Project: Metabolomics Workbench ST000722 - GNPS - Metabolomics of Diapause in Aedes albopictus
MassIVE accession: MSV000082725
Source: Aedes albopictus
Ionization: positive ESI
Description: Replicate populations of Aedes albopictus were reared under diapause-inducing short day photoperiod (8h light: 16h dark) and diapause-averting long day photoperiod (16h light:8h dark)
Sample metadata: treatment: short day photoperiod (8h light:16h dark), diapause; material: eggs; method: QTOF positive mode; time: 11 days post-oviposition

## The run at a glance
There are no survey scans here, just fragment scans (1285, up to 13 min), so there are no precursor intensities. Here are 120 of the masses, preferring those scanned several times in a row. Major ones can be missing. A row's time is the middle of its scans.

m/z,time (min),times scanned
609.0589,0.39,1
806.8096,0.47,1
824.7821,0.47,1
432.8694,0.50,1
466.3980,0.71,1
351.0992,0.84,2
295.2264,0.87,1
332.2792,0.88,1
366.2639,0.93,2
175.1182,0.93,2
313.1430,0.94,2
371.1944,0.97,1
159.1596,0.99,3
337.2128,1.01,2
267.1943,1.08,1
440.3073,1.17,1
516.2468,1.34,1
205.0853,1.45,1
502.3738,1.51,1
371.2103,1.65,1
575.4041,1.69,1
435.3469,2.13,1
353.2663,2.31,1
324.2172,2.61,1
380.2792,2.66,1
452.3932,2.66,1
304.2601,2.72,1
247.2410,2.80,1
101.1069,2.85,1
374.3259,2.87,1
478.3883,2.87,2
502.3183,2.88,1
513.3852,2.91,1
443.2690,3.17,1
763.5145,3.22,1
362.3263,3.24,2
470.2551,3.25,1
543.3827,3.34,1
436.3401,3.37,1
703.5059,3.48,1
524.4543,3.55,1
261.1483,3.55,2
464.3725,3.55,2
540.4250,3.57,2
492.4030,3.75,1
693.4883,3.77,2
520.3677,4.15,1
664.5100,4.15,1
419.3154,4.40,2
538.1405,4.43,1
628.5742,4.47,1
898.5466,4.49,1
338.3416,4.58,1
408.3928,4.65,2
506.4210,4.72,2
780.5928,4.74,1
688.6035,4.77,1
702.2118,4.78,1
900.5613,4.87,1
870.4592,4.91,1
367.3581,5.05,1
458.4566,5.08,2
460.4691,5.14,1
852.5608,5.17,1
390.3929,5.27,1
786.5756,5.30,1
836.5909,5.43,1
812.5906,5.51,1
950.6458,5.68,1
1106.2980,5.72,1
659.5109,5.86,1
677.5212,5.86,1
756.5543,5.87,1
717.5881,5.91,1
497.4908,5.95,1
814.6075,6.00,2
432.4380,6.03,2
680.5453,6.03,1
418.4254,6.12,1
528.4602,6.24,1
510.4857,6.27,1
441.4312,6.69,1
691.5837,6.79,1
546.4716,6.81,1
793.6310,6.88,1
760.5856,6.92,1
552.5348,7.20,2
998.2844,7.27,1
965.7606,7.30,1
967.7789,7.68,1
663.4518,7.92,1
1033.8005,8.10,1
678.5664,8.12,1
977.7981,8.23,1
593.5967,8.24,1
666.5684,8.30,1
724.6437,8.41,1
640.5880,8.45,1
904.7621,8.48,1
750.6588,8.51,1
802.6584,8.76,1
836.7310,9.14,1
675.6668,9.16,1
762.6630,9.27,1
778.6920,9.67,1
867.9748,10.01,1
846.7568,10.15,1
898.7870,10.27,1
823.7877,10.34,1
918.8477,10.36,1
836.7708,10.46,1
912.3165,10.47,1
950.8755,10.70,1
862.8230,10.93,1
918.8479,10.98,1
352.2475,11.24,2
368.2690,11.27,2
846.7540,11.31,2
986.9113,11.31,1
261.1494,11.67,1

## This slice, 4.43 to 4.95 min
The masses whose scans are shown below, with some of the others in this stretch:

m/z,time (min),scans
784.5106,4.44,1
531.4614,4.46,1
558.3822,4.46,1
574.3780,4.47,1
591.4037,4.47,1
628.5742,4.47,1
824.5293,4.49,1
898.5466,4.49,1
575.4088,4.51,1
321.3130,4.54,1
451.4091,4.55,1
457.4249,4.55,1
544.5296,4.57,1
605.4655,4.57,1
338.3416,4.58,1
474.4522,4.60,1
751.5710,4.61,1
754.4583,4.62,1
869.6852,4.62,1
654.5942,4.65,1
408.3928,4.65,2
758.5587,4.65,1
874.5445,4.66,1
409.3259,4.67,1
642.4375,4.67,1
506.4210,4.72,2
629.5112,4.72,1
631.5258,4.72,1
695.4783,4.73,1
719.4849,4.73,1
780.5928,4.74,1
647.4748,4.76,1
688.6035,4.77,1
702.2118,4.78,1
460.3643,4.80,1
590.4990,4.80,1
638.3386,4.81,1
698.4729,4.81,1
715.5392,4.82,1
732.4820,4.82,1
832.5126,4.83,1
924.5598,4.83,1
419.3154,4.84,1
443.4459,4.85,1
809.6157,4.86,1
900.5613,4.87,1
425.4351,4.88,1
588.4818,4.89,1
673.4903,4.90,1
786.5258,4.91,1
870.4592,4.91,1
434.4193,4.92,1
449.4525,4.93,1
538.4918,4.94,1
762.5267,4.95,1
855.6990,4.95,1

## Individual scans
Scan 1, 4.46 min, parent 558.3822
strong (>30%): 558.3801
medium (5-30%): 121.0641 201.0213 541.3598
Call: Ion formula probably C30H56NO6S+. Estimated probability 0.73.
Assigned peaks: m/z 121.0641 C8H9O+; m/z 201.0213 C8H9O4S+; m/z 558.3801 precursor

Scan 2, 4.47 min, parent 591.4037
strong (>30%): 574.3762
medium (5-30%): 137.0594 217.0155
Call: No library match. Candidate ion formulas, none certain: C33H55N2O7+, score 0.16. Losses from the precursor: NH3 to 574.3762.

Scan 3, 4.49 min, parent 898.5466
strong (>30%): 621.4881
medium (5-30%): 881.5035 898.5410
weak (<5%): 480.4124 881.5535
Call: Level 4: C47H81NO13P+.

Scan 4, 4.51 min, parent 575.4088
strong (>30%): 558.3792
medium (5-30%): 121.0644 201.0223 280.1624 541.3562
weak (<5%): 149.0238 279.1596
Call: Ion formula probably C30H59N2O6S+. Another ion of the same compound would help confirm this. Estimated probability 0.67.
Assigned peaks: m/z 121.0644 C8H9O+; m/z 149.0238 C8H5O3+; m/z 201.0223 C8H9O4S+; m/z 279.1596 C16H23O4+; m/z 558.3792 C30H56NO6S+ (loss of NH3)

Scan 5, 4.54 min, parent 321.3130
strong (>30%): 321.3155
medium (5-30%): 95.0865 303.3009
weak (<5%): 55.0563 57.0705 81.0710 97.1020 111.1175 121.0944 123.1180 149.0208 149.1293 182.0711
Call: Composition C22H41O+; not identified further. A better scan would help confirm this.

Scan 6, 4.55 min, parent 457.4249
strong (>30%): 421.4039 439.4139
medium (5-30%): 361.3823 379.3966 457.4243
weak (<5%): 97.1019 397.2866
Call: Composition C28H57O4+; not identified further. Estimated probability 1.00. Likely class: Fatty Acyls.
Assigned peaks: m/z 97.1019 C7H13+; m/z 361.3823 C26H49+; m/z 421.4039 C28H53O2+ (loss of 2 H2O); m/z 439.4139 C28H55O3+ (loss of H2O); m/z 457.4243 precursor

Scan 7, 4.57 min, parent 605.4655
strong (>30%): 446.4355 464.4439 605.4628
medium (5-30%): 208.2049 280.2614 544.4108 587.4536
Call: Tentatively the lipid PE-Cer 30:1;O2 (C32H65N2O6P, [M+H]+). Estimated probability 0.65.
Assigned peaks: m/z 208.2049 C14H26N+; m/z 280.2614 C18H34NO+; m/z 446.4355 C30H56NO+; m/z 464.4439 C30H58NO2+; m/z 544.4108 C30H59NO5P+ (loss of C2H7NO); m/z 587.4536 C32H64N2O5P+ (loss of H2O); m/z 605.4628 precursor

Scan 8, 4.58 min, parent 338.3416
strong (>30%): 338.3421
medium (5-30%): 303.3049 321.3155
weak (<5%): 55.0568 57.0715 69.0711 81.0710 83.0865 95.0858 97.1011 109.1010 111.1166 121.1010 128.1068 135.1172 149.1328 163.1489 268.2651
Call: Composition C22H44NO+; not identified further. Estimated probability 1.00. Likely class: Fatty Acyls.
Assigned peaks: m/z 95.0858 C7H11+; m/z 97.1011 C7H13+; m/z 109.1010 C8H13+; m/z 111.1166 C8H15+; m/z 121.1010 C9H13+; m/z 128.1068 C7H14NO+; m/z 135.1172 C10H15+; m/z 149.1328 C11H17+; m/z 303.3049 C22H39+ (loss of H2O + NH3); m/z 321.3155 C22H41O+ (loss of NH3); m/z 338.3421 precursor

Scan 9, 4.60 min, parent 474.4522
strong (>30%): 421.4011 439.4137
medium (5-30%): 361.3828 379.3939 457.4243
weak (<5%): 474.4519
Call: Composition C28H60NO4+; not identified further. Estimated probability 0.99. Likely class: Fatty Acyls.
Assigned peaks: m/z 361.3828 C26H49+; m/z 379.3939 C26H51O+; m/z 421.4011 C28H53O2+ (loss of 2 H2O + NH3); m/z 439.4137 C28H55O3+ (loss of H2O + NH3); m/z 457.4243 C28H57O4+ (loss of NH3); m/z 474.4519 precursor

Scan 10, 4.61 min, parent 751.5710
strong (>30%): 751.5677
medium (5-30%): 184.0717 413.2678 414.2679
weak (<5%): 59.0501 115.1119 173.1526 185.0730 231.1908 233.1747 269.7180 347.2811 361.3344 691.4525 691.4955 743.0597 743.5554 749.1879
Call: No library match. Formula: undetermined. Small ions: 115.1119 C7H15O+.

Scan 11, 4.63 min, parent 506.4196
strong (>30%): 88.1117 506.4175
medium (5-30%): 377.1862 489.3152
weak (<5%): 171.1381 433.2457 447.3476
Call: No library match. Formula: undetermined. Small ions: 171.1381 C10H19O2+, 88.1117 C5H14N+.

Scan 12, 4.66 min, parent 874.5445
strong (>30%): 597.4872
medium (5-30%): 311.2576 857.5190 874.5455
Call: Ion C45H81NO13P+, likely [M+NH4]+ of C45H77O13P; structure open. Estimated probability 0.97. Likely class: Glycerophospholipids.
Assigned peaks: m/z 311.2576 C19H35O3+; m/z 857.5190 C45H78O13P+ (loss of NH3); m/z 874.5455 precursor

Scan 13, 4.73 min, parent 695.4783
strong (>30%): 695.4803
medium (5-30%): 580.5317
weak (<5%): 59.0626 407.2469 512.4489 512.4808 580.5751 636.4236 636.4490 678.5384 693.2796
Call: Ion formula probably C45H63N2O4+. Another ion of the same compound would help confirm this.

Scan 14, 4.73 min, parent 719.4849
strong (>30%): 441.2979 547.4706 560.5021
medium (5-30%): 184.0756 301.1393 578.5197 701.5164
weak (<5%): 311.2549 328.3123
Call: Ion C38H72O10P+, likely [M+H]+ of C38H71O10P; structure open. Estimated probability 0.78. Likely class: Glycerophospholipids.
Assigned peaks: m/z 301.1393 C11H26O7P+; m/z 441.2979 C21H46O7P+; m/z 547.4706 C35H63O4+

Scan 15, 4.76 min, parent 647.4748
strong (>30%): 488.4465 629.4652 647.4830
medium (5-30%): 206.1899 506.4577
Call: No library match. Candidate ion formulas, none certain: C34H68N2O7P+, score 0.48; C36H63N4O6+, score 0.42. Losses from the precursor: H2O to 629.4652.

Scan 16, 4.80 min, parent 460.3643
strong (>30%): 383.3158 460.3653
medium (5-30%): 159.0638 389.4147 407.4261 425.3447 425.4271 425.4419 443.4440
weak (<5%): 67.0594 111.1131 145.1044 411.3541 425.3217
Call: Composition C25H50NO6+; not identified further. A better scan would help confirm this.

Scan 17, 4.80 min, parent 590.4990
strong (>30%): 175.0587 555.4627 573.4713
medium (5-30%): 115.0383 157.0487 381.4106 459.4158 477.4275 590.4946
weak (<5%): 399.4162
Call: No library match. Formula: undetermined. Losses from the precursor: NH3 to 573.4713, H2O + NH3 to 555.4627. Small ions: 115.0383 C5H7O3+.

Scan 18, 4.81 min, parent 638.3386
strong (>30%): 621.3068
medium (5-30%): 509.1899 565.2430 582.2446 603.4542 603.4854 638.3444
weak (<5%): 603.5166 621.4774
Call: Ion formula probably C33H54NO7P2+. Another ion of the same compound would help confirm this. Estimated probability 0.57.
Assigned peaks: m/z 621.3068 C33H51O7P2+ (loss of NH3)

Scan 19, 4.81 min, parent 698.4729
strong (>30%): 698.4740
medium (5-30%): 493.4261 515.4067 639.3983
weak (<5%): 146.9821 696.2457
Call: Ion C36H70NNaO8P+, likely [M+Na]+ of C36H70NO8P; structure open. Estimated probability 0.96. Likely class: Glycerophospholipids.
Assigned peaks: m/z 146.9821 C2H5NaO4P+; m/z 493.4261 C31H57O4+; m/z 639.3983 C33H61NaO8P+ (loss of C3H9N); m/z 698.4740 precursor

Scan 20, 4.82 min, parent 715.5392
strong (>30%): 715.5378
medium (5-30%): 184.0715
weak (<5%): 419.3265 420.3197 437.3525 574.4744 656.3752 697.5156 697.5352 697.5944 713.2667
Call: Ion formula probably C39H76N2O7P+.

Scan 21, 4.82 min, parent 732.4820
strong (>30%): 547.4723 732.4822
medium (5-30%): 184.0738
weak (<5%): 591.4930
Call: Fragments are those of a phosphatidylserine. Mass fits PS 32:2, C38H70NO10P, as [M+H]+.
Assigned peaks: m/z 547.4723 C35H63O4+; m/z 732.4822 precursor

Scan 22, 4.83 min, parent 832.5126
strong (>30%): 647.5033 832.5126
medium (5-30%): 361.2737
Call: PS 40:8, C46H74NO10P, [M+H]+; phosphatidylserine by its class-specific fragments. Only the total of carbons and double bonds is known.
Assigned peaks: m/z 361.2737 C23H37O3+; m/z 832.5126 precursor

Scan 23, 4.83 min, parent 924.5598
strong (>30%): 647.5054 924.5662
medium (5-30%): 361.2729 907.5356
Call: Composition C49H83NO13P+; not identified further. Estimated probability 1.00. Likely class: Glycerophospholipids.
Assigned peaks: m/z 361.2729 C23H37O3+; m/z 907.5356 C49H80O13P+ (loss of NH3); m/z 924.5662 precursor

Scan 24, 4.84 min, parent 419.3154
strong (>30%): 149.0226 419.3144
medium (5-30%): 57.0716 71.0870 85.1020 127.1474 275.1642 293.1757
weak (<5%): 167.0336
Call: Likely Diisononyl phthalate, CC(C)CCCCCCOC(=O)c1ccccc1C(=O)OCCCCCCC(C)C or a close isomer (C26H42O4, [M+H]+). Estimated probability 0.76. Likely class: Benzene and substituted derivatives.
Assigned peaks: m/z 85.1020 C6H13+; m/z 127.1474 C9H19+; m/z 149.0226 C8H5O3+; m/z 167.0336 C8H7O4+; m/z 275.1642 C17H23O3+; m/z 293.1757 C17H25O4+; m/z 419.3144 precursor

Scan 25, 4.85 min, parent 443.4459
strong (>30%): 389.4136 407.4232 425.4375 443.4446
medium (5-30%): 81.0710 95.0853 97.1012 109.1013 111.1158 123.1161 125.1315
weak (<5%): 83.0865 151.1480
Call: Ion C28H59O3+, likely [M+H]+ of C28H58O3; structure open. Estimated probability 0.98. Likely class: Fatty Acyls.
Chance of each structure for C28H58O3 [M+H]+: octacosane-1,3,27-triol, CC(O)CCCCCCCCCCCCCCCCCCCCCCCC(O)CCO 0.08; octacosane-1,10,28-triol, OCCCCCCCCCCCCCCCCCCC(O)CCCCCCCCCO 0.07; none of these 0.85
Assigned peaks: m/z 95.0853 C7H11+; m/z 97.1012 C7H13+; m/z 109.1013 C8H13+; m/z 111.1158 C8H15+; m/z 123.1161 C9H15+; m/z 125.1315 C9H17+; m/z 151.1480 C11H19+; m/z 389.4136 C28H53+ (loss of 3 H2O); m/z 407.4232 C28H55O+ (loss of 2 H2O); m/z 443.4446 precursor

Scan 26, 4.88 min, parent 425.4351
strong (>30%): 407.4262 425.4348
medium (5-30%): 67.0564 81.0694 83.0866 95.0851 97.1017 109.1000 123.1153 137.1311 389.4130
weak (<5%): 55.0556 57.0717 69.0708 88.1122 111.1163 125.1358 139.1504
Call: Appears at about the same time as scan 25, and the two masses fit one molecule, C28H58O3, as [M+H]+ there and [M+H-H2O]+ here. So this ion is probably C28H57O2+.
Chance of each structure for C28H56O2 [M+H]+: octacosanoate, CCCCCCCCCCCCCCCCCCCCCCCCCCCC(=O)O 0.26; none of these 0.74
Assigned peaks: m/z 81.0694 C6H9+; m/z 95.0851 C7H11+; m/z 97.1017 C7H13+; m/z 111.1163 C8H15+; m/z 389.4130 C28H53+ (loss of 2 H2O); m/z 407.4262 C28H55O+ (loss of H2O); m/z 425.4348 precursor

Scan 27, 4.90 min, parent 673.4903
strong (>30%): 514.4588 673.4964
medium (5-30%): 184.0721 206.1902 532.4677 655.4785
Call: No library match. Candidate ion formulas, none certain: C38H65N4O6+, score 0.18. Losses from the precursor: H2O to 655.4785, C2H8NO4P to 532.4677.

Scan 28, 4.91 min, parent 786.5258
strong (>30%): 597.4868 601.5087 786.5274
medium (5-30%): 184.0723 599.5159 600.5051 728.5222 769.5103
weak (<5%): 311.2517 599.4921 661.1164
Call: Lipid: PG 36:5 (C42H73O10P, [M+NH4]+). Sum composition; the individual chains are not resolved.
Assigned peaks: m/z 599.5159 C36H72O4P+; m/z 728.5222 C40H75NO8P+ (loss of C2H2O2); m/z 786.5274 precursor

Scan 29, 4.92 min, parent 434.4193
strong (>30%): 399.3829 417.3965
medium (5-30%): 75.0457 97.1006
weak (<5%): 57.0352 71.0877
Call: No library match. Formula: undetermined. Losses from the precursor: H2O + NH3 to 399.3829. Small ions: 97.1006 C7H13+.

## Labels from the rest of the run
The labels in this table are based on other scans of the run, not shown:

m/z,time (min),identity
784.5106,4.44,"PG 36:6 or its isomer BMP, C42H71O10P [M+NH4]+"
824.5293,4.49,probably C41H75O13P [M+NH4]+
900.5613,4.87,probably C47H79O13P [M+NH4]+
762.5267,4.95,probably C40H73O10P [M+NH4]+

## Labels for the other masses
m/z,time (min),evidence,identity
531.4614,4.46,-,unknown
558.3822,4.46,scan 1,tentatively C30H56NO6S+
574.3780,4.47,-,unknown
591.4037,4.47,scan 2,unknown
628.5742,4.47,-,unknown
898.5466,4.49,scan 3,C47H81NO13P+
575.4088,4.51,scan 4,tentatively C30H59N2O6S+
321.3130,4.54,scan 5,probably C22H41O+
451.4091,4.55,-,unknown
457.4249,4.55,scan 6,C28H57O4+
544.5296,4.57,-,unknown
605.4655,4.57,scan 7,"tentatively PE-Cer 30:1;O2, C32H65N2O6P [M+H]+"
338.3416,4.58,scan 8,C22H44NO+
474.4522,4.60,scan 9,C28H60NO4+
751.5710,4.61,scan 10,unknown
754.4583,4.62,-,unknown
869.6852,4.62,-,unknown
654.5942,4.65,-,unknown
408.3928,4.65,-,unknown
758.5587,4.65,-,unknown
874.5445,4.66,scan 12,probably C45H77O13P [M+NH4]+
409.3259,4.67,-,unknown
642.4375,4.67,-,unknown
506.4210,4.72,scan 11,unknown
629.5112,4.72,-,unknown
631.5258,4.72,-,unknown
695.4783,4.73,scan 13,tentatively C45H63N2O4+
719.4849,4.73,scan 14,probably C38H71O10P [M+H]+
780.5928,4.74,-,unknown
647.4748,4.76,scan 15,unknown
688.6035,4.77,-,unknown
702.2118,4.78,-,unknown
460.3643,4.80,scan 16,probably C25H50NO6+
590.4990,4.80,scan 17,unknown
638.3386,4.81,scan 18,tentatively C33H54NO7P2+
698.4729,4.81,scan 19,probably C36H70NO8P [M+Na]+
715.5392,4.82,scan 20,tentatively C39H76N2O7P+
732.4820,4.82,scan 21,"PS 32:2, C38H70NO10P [M+H]+"
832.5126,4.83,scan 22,"PS 40:8, C46H74NO10P [M+H]+"
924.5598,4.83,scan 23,C49H83NO13P+
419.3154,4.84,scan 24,"likely Diisononyl phthalate or an isomer, C26H42O4 [M+H]+, usually a lab contaminant"
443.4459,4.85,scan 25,probably C28H58O3 [M+H]+
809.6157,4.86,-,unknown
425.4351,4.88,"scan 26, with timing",probably [M+H-H2O]+ of the molecule that gives 443.4459 (C28H58O3)
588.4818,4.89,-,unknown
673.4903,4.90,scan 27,unknown
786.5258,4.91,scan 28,"PG 36:5 or its isomer BMP, C42H73O10P [M+NH4]+"
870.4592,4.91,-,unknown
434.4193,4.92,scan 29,unknown
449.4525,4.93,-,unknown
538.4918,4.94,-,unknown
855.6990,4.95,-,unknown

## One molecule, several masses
- At 4.85 min, 2 masses probably come from one molecule, C28H58O3: 443.4459 [M+H]+ and 425.4351 [M+H-H2O]+.